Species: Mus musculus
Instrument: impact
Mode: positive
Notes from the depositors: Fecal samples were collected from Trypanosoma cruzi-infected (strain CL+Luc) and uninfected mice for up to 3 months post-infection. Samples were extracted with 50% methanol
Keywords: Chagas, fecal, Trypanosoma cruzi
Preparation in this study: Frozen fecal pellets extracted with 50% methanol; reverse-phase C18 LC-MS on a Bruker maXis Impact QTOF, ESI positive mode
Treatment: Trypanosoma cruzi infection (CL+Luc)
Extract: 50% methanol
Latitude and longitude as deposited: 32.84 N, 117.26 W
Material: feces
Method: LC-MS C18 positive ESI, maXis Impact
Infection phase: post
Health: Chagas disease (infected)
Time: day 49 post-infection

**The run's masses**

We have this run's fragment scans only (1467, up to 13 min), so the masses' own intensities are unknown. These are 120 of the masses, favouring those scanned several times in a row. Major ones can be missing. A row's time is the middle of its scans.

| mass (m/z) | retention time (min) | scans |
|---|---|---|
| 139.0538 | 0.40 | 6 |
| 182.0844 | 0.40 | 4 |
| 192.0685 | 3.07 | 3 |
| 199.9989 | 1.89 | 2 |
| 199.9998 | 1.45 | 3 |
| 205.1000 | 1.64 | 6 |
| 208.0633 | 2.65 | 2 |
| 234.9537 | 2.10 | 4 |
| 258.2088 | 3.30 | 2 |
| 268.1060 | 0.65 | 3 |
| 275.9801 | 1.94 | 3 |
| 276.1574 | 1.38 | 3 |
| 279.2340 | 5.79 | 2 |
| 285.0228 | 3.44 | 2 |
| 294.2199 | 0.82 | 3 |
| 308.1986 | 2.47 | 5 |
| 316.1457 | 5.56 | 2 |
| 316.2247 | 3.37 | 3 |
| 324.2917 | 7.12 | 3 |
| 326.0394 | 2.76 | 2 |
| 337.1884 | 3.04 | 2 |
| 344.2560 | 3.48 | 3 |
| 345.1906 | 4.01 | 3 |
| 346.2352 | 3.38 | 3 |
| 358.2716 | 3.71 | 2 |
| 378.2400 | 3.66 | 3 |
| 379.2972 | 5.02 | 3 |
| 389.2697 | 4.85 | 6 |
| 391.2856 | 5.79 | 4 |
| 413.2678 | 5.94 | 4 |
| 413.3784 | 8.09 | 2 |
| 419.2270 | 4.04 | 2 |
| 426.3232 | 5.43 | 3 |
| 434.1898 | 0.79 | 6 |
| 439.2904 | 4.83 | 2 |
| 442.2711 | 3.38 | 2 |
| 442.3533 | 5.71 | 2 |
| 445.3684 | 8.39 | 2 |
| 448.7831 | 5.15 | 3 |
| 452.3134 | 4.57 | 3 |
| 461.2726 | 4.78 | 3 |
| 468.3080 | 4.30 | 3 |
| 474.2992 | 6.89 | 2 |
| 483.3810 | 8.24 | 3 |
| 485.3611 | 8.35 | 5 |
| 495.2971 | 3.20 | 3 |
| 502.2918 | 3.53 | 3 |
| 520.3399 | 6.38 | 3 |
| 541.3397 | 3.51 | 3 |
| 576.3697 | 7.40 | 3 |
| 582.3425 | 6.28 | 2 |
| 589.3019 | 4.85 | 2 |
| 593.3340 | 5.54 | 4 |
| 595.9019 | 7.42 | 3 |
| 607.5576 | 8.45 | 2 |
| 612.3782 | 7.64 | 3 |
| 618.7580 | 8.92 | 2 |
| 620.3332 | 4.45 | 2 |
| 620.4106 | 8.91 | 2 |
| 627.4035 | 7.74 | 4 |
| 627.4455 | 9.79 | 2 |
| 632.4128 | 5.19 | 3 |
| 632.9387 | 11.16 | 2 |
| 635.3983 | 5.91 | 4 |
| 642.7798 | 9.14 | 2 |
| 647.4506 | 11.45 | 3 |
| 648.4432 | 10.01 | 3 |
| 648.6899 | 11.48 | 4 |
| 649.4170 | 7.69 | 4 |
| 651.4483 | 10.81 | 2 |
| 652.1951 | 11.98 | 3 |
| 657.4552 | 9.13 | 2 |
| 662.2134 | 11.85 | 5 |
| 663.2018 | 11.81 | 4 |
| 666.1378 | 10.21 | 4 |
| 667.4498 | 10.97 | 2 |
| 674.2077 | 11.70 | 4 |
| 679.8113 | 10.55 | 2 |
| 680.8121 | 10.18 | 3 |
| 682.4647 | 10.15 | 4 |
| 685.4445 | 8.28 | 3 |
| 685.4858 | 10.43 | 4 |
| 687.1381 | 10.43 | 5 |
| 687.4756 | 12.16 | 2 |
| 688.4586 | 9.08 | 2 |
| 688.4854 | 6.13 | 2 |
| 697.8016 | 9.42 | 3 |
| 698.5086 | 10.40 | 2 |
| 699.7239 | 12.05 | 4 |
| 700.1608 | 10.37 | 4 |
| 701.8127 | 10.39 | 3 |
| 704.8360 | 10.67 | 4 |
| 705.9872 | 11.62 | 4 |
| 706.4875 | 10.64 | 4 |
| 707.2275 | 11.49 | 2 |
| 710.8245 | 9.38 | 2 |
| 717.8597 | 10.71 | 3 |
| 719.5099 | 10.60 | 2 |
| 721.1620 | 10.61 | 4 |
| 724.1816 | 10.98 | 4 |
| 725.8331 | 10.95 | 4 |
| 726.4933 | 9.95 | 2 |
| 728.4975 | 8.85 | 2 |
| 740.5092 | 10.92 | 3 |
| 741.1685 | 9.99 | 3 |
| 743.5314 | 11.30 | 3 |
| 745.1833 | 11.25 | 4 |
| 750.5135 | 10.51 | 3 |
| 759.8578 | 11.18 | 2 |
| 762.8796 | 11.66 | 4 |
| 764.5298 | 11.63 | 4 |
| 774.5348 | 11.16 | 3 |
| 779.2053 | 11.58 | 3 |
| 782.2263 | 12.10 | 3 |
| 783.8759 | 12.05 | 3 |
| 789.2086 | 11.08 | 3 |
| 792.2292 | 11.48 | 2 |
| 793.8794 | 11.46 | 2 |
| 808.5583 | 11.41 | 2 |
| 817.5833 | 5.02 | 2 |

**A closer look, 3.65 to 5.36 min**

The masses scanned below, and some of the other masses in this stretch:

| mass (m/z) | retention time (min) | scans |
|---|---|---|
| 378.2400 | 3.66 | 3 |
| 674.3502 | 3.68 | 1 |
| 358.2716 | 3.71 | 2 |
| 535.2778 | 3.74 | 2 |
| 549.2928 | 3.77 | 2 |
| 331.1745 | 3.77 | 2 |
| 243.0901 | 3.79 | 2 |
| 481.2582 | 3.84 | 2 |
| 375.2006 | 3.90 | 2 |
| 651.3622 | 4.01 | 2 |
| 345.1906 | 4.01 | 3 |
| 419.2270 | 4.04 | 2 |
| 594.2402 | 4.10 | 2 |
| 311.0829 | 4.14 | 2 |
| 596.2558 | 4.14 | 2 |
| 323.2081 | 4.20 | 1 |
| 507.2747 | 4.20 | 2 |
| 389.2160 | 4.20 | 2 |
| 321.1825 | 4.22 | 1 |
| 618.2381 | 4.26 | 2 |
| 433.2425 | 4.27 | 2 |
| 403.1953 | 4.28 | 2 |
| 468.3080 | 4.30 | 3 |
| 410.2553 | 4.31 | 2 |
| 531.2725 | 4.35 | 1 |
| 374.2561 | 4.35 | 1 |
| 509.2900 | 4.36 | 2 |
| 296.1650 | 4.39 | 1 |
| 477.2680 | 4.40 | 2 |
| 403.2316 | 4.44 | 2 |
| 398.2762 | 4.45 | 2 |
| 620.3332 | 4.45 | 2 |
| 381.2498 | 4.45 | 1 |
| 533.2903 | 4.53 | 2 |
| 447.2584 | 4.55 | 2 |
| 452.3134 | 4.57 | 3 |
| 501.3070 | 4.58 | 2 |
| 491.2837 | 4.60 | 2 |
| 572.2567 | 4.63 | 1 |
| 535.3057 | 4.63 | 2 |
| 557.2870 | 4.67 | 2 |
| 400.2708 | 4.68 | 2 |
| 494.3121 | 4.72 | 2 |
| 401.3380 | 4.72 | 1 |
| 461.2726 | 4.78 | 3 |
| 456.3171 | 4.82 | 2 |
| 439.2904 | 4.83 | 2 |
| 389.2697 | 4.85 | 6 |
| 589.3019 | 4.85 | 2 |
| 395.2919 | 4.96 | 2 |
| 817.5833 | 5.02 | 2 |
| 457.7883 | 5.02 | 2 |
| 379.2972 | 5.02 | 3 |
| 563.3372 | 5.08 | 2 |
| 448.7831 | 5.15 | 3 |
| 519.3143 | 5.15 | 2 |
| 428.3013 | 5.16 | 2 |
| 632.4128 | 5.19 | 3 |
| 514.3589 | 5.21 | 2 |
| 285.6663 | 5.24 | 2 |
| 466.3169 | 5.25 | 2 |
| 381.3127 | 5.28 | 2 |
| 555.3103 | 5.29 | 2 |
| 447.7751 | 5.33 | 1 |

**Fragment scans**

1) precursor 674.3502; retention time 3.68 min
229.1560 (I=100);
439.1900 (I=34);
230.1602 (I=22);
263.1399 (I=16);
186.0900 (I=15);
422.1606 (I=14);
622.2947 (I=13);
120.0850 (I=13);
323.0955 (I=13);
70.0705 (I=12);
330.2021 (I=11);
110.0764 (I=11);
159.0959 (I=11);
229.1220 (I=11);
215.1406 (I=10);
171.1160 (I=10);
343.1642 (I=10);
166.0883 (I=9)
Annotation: No annotation.

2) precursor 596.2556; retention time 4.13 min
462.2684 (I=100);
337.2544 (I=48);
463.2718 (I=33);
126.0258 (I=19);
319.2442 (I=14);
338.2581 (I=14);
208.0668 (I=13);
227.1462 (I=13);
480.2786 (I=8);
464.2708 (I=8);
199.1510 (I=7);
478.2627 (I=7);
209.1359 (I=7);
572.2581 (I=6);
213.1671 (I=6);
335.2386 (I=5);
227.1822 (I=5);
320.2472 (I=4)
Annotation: Tentatively 3-Sulfocholyltaurine, CC(CCC(=O)NCCS(=O)(=O)O)C1CCC2C3C(O)CC4CC(OS(=O)(=O)O)CCC4(C)C3CC(O)C12C or a related isomer (C26H45NO10S2, [M+H]+). Confidence 0.53. Class: Steroids and steroid derivatives.
Assigned peaks: m/z 199.1510 C15H19+; m/z 208.0668 C7H14NO4S+; m/z 209.1359 C16H17+; m/z 213.1671 C16H21+; m/z 227.1462 C16H19O+; m/z 227.1822 C17H23+; m/z 319.2442 C24H31+; m/z 335.2386 C24H31O+; m/z 337.2544 C24H33O+
Chance of each structure for C26H45NO10S2 [M+H]+: 3-Sulfocholyltaurine, CC(CCC(=O)NCCS(=O)(=O)O)C1CCC2C3C(O)CC4CC(OS(=O)(=O)O)CCC4(C)C3CC(O)C12C, p=0.40; CC(CCC(=O)NCCS(=O)(=O)O)C1CCC2C3C(OS(=O)(=O)O)CC4CC(O)CCC4(C)C3CC(O)C12C, p=0.13; CC(CCC(=O)NCCS(=O)(=O)O)C1CCC2C3C(OS(=O)(=O)O)C(O)C4CC(O)CCC4(C)C3CCC12C, p=0.06; something else, p=0.41

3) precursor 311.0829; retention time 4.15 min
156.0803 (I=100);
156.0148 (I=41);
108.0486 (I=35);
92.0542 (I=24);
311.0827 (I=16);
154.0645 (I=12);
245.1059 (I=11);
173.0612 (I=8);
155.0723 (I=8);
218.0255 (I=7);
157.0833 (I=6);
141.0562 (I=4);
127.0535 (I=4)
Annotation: [M+H]+ of C12H14N4O4S, probably Sulfadimethoxine, COc1cc(NS(=O)(=O)c2ccc(N)cc2)nc(OC)n1. Confidence 0.79. Class: Benzene and substituted derivatives.
Assigned peaks: m/z 92.0542 C3H10NS+; m/z 108.0486 C3H10NOS+; m/z 141.0562 C7H9O3+; m/z 155.0723 C8H11O3+; m/z 218.0255 C6H8N3O4S+ (*S(=O)(=O)Nc1cc(OC)nc(OC)n1); m/z 245.1059 C12H13N4O2+ loss of H2O2S; m/z 311.0827 precursor
Chance of each structure for C12H14N4O4S [M+H]+: Sulfadimethoxine, COc1cc(NS(=O)(=O)c2ccc(N)cc2)nc(OC)n1, p=0.79; sulphamoprine, COc1cc(OC)nc(NS(=O)(=O)c2ccc(N)cc2)n1, p=0.09; Sulfadoxine, COc1ncnc(NS(=O)(=O)c2ccc(N)cc2)c1OC, p=0.05; something else, p=0.07

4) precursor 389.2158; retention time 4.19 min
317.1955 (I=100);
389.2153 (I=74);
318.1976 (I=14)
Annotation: Ion formula probably C17H34NaO8+. Confidence 0.80.
Assigned peaks: m/z 317.1955 C14H30NaO6+ loss of C3H4O2; m/z 389.2153 precursor
Chance of each structure for C17H34O8 [M+Na]+: CCCCOCCOCCOCCOCCOCCOCCC(=O)O, p=0.37; something else, p=0.63

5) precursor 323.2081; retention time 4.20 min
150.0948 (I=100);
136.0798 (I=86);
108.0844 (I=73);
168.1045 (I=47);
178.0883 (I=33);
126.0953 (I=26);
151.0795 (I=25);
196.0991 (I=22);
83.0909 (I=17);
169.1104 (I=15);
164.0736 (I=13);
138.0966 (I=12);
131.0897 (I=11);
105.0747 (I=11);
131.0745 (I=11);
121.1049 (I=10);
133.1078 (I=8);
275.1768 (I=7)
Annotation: Ion formula probably C15H31O7+. Another ion of the same compound would help confirm this. Some main peaks are unassigned, so the spectrum may be mixed.

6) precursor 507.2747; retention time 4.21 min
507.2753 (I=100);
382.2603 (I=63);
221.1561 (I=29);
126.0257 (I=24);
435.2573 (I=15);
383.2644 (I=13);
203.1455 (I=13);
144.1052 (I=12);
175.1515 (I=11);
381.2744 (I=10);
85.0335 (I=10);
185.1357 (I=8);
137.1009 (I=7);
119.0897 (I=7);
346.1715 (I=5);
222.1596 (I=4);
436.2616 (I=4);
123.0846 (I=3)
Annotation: Ion formula probably C23H43N2O8S+. Confidence 0.51.
Assigned peaks: m/z 119.0897 C6H15S+; m/z 185.1357 C14H17+; m/z 203.1455 C14H19O+; m/z 221.1561 C14H21O2+; m/z 346.1715 C16H28NO5S+; m/z 507.2753 precursor

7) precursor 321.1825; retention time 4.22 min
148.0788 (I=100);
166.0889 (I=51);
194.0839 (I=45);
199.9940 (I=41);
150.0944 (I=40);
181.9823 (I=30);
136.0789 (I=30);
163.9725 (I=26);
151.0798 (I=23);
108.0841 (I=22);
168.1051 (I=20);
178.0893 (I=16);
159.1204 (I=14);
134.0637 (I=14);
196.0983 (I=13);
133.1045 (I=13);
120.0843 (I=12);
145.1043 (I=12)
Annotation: Ion formula probably C17H25N2O4+. This spectrum alone may not be enough to confirm it. Some main peaks are unassigned, so the spectrum may be mixed.

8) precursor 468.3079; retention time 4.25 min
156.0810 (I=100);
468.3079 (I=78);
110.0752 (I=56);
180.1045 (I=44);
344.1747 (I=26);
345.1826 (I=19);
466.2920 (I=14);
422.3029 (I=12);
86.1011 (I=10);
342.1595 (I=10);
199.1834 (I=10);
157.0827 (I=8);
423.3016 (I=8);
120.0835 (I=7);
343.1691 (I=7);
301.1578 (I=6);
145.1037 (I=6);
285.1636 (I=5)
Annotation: Ion formula probably C24H42N3O6+. This scan alone may not settle the call. Confidence 0.73.
Assigned peaks: m/z 145.1037 C11H13+; m/z 156.0810 C11H10N+; m/z 180.1045 C10H14NO2+; m/z 199.1834 C11H23N2O+; m/z 422.3029 C23H40N3O4+ loss of CH2O2; m/z 468.3079 precursor

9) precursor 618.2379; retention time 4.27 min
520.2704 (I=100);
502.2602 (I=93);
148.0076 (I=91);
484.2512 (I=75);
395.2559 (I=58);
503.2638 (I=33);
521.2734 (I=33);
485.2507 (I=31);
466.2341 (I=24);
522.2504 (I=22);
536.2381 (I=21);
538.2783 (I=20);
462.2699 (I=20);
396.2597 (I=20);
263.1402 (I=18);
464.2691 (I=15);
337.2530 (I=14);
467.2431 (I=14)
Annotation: Ion formula probably C26H45NNaO10S2+. Confidence 0.69.
Assigned peaks: m/z 148.0076 C4H6NO3S+; m/z 337.2530 C22H34NaO+
Chance of each structure for C26H45NO10S2 [M+Na]+: 3-Sulfocholyltaurine, CC(CCC(=O)NCCS(=O)(=O)O)C1CCC2C3C(O)CC4CC(OS(=O)(=O)O)CCC4(C)C3CC(O)C12C, p=0.20; something else, p=0.80

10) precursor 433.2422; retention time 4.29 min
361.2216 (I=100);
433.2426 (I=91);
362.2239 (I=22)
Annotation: Ion C19H38NaO9+, likely [M+Na]+ of C19H38O9; structure open. Confidence 0.72. Class: Carboxylic acids and derivatives.
Assigned peaks: m/z 361.2216 C16H34NaO7+ loss of C3H4O2; m/z 433.2426 precursor
Chance of each structure for C19H38O9 [M+Na]+: CCCCOCCOCCOCCOCCOCCOCCOCCC(=O)O, p=0.23; something else, p=0.77

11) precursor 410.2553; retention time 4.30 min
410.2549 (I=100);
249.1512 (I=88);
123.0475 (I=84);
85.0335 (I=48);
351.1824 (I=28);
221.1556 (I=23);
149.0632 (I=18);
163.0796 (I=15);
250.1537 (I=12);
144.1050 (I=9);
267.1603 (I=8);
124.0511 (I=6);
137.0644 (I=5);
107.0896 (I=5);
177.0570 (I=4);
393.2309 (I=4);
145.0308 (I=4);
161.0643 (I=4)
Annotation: Ion formula probably C22H36NO6+.

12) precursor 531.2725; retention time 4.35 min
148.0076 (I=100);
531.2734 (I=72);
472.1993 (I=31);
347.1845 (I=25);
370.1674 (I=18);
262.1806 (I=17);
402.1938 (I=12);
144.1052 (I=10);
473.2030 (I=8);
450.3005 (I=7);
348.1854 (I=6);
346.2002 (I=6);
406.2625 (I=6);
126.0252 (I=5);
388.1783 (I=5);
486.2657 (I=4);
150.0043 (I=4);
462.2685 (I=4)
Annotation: Ion C23H44N2NaO8S+, likely [M+Na]+ of C23H44N2O8S; structure open. Confidence 0.88.
Assigned peaks: m/z 148.0076 C4H6NO3S+; m/z 150.0043 C3H4NO6+; m/z 370.1674 C16H29NNaO5S+; m/z 388.1783 C16H31NNaO6S+; m/z 406.2625 C21H37NNaO5+; m/z 472.1993 C20H35NNaO8S+ loss of C3H9N
Chance of each structure for C23H44N2O8S [M+Na]+: C[N+](C)(C)CC(CC(=O)[O-])OC(=O)CCCCCCCCCCCCC(=O)NCCS(=O)(=O)O (in silico), p=0.20; something else, p=0.80

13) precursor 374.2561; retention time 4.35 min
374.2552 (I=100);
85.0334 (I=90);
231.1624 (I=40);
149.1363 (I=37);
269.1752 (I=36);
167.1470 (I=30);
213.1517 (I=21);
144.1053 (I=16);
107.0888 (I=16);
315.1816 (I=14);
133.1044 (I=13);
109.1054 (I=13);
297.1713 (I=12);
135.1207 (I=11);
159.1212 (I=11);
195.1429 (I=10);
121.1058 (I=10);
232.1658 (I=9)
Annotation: Ion formula probably C19H36NO6+. Some main peaks are unassigned, so the spectrum may be mixed.

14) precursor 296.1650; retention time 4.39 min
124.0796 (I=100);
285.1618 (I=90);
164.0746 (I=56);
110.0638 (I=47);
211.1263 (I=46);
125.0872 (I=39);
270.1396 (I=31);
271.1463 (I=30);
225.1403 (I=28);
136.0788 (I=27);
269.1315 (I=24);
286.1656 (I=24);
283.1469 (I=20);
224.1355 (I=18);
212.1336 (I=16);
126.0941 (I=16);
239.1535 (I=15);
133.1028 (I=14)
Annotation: Not annotated.

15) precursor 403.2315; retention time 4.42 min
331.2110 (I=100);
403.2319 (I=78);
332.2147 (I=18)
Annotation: Ion C18H36NaO8+, likely [M+Na]+ of C18H36O8; structure open. Confidence 0.85.
Assigned peaks: m/z 331.2110 C15H32NaO6+ loss of C3H4O2; m/z 403.2319 precursor

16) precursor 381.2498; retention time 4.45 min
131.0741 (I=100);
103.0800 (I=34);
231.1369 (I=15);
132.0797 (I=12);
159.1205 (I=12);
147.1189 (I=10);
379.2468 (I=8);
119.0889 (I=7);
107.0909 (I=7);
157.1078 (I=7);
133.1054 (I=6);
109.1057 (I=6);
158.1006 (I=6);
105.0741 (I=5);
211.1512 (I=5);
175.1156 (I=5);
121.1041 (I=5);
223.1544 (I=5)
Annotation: Elutes with scan 15, and the two masses fit one molecule, C18H36O8, as [M+Na]+ there and [M+H]+ here. The ion is then C18H37O8+.

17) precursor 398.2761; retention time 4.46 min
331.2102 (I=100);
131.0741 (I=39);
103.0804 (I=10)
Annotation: Elutes with scan 15, and together they fit one molecule, C18H36O8, as [M+Na]+ there and [M+NH4]+ here. That would make the ion C18H40NO8+.

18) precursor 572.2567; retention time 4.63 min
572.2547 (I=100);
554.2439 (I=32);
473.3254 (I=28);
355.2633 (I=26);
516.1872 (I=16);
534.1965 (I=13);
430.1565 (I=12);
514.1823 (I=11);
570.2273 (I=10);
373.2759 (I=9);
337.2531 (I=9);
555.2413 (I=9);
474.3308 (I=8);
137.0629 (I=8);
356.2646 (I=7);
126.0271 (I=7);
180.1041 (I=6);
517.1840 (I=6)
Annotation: No confident match or formula.

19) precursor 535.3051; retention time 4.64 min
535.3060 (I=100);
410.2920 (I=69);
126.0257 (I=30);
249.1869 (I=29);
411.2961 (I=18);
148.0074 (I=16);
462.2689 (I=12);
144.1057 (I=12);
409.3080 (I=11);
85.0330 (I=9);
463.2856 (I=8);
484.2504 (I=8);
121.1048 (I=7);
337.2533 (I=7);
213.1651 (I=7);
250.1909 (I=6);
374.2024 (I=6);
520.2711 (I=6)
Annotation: Ion formula probably C25H47N2O8S+. Confidence 0.64.
Assigned peaks: m/z 148.0074 C4H6NO3S+; m/z 213.1651 C16H21+; m/z 249.1869 C16H25O2+; m/z 374.2024 C18H32NO5S+; m/z 535.3060 precursor
Chance of each structure for C25H46N2O8S [M+H]+: C[N+](C)(C)CC(CC(=O)[O-])OC(=O)CCCCCCCC=CCCCCCC(=O)NCCS(=O)(=O)O (in silico), p=0.22; something else, p=0.78

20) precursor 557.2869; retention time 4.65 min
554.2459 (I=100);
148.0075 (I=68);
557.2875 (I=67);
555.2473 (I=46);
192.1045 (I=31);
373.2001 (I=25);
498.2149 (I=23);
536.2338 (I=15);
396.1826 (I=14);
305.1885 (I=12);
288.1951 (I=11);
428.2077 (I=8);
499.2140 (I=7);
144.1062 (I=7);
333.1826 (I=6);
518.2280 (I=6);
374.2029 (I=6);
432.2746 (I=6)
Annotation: Ion formula probably C25H46N2NaO8S+. Another ion of the same compound would help confirm this. Confidence 0.73.
Assigned peaks: m/z 148.0075 C4H6NO3S+; m/z 192.1045 C11H14NO2+; m/z 288.1951 C16H27NNaO2+; m/z 396.1826 C18H31NNaO5S+; m/z 432.2746 C23H39NNaO5+; m/z 498.2149 C22H37NNaO8S+ loss of C3H9N; m/z 499.2140 C21H36N2NaO8S+ loss of C4H10; m/z 557.2875 precursor

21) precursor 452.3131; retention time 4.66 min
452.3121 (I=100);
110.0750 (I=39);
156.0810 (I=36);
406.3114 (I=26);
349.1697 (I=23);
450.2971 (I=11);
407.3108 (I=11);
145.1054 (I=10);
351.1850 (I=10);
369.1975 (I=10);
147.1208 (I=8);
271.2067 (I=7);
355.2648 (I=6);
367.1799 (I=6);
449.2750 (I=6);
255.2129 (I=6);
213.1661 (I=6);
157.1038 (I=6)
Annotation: Formula candidates: C24H42N3O5+, score 0.31. Losses from the precursor: CH2O2 to 406.3114.

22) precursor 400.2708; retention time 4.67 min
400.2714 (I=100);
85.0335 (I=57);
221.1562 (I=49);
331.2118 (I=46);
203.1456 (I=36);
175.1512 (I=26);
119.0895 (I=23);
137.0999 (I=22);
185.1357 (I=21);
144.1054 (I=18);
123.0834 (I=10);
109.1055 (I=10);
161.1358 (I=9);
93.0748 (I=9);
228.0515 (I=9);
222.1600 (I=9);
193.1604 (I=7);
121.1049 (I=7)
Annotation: Composition C21H38NO6+; not identified further.

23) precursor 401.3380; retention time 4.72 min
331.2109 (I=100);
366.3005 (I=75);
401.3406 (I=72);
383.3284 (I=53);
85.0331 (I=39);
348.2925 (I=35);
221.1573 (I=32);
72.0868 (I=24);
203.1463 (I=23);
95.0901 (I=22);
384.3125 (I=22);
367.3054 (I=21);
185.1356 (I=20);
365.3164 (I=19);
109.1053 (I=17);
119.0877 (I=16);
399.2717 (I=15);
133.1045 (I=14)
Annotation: Ion C22H45N2O4+, likely [M+H]+ of C22H44N2O4; structure open.

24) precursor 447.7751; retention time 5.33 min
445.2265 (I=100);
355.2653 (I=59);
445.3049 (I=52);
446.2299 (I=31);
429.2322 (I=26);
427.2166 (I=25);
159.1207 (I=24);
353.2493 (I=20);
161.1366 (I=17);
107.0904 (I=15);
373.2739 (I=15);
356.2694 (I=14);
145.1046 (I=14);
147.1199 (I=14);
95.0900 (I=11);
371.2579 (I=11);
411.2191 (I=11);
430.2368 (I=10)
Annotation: Not annotated.

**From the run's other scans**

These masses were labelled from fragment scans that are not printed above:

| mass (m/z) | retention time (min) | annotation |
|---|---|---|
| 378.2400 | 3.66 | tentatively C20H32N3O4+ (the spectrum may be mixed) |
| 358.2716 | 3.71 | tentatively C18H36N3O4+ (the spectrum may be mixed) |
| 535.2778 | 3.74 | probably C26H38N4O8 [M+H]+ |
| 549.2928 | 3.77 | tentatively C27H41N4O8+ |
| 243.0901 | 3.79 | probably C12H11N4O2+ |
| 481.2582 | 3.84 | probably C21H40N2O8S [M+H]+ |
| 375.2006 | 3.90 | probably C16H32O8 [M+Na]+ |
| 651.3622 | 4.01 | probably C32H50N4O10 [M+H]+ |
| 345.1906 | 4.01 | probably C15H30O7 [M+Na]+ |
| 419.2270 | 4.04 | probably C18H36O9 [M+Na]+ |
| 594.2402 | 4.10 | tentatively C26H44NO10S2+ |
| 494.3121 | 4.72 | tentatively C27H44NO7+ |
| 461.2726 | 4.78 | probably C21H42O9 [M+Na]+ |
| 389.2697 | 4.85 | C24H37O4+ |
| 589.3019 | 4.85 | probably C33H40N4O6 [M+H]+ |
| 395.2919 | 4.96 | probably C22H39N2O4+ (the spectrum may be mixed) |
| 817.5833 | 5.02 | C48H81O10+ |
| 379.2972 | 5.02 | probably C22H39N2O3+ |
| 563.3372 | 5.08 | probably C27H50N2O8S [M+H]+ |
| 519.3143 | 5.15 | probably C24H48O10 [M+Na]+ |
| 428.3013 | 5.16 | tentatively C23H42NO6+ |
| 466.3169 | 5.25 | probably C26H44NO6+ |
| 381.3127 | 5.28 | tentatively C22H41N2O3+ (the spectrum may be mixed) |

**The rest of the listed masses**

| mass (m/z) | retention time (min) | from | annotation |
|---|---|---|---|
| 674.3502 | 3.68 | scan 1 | unlabelled |
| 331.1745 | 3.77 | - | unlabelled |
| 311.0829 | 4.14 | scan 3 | likely Sulfadimethoxine, C12H14N4O4S [M+H]+, often an added standard |
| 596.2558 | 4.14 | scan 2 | tentatively 3-Sulfocholyltaurine or an isomer, C26H45NO10S2 [M+H]+ |
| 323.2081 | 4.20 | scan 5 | tentatively C15H31O7+ (the spectrum may be mixed) |
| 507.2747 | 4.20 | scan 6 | tentatively C23H43N2O8S+ |
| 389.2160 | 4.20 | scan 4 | tentatively C17H34NaO8+ |
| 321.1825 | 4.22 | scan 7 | tentatively C17H25N2O4+ (the spectrum may be mixed) |
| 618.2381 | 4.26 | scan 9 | tentatively C26H45NNaO10S2+ |
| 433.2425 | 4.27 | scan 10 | probably C19H38O9 [M+Na]+ |
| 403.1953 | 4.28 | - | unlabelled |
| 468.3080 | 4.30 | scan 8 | tentatively C24H42N3O6+ |
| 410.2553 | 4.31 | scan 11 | tentatively C22H36NO6+ |
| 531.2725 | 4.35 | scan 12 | probably C23H44N2O8S [M+Na]+ |
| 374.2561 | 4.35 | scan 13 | tentatively C19H36NO6+ (the spectrum may be mixed) |
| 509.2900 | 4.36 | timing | probably [M+H]+ of the molecule that gives 531.2725 (C23H44N2O8S) |
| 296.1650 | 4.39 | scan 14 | unlabelled |
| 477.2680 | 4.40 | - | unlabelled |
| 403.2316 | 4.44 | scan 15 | probably C18H36O8 [M+Na]+ |
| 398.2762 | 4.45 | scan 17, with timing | probably [M+NH4]+ of the molecule that gives 403.2316 (C18H36O8) |
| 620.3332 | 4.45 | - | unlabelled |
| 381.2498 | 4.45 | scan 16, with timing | probably [M+H]+ of the molecule that gives 403.2316 (C18H36O8) |
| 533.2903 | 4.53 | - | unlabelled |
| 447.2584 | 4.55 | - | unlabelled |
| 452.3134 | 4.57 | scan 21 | unlabelled |
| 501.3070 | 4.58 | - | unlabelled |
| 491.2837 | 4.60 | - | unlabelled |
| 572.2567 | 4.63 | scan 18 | unlabelled |
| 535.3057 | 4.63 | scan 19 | tentatively C25H47N2O8S+ |
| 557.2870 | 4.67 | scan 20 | tentatively C25H46N2NaO8S+ |
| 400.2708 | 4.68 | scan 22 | probably C21H38NO6+ |
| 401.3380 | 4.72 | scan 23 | probably C22H44N2O4 [M+H]+ |
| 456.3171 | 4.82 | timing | probably [M+NH4]+ of the molecule that gives 461.2726 (C21H42O9) |
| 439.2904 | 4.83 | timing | probably [M+H]+ of the molecule that gives 461.2726 (C21H42O9) |
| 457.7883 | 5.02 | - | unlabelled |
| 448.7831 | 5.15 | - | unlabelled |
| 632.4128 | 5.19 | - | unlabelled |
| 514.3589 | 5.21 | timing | probably [M+NH4]+ of the molecule that gives 519.3143 (C24H48O10) |
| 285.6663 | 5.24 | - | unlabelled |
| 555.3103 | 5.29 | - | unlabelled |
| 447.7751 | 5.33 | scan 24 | unlabelled |

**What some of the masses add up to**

- At 4.35 min, 2 masses probably come from one molecule, C23H44N2O8S: 531.2725 [M+Na]+ and 509.2900 [M+H]+.
- At 4.44 min, 3 masses probably come from one molecule, C18H36O8: 403.2316 [M+Na]+, 381.2498 [M+H]+ and 398.2762 [M+NH4]+.
- At 4.78 min, 3 masses probably come from one molecule, C21H42O9: 461.2726 [M+Na]+, 439.2904 [M+H]+ and 456.3171 [M+NH4]+.
- At 5.15 min, 2 masses probably come from one molecule, C24H48O10: 519.3143 [M+Na]+ and 514.3589 [M+NH4]+.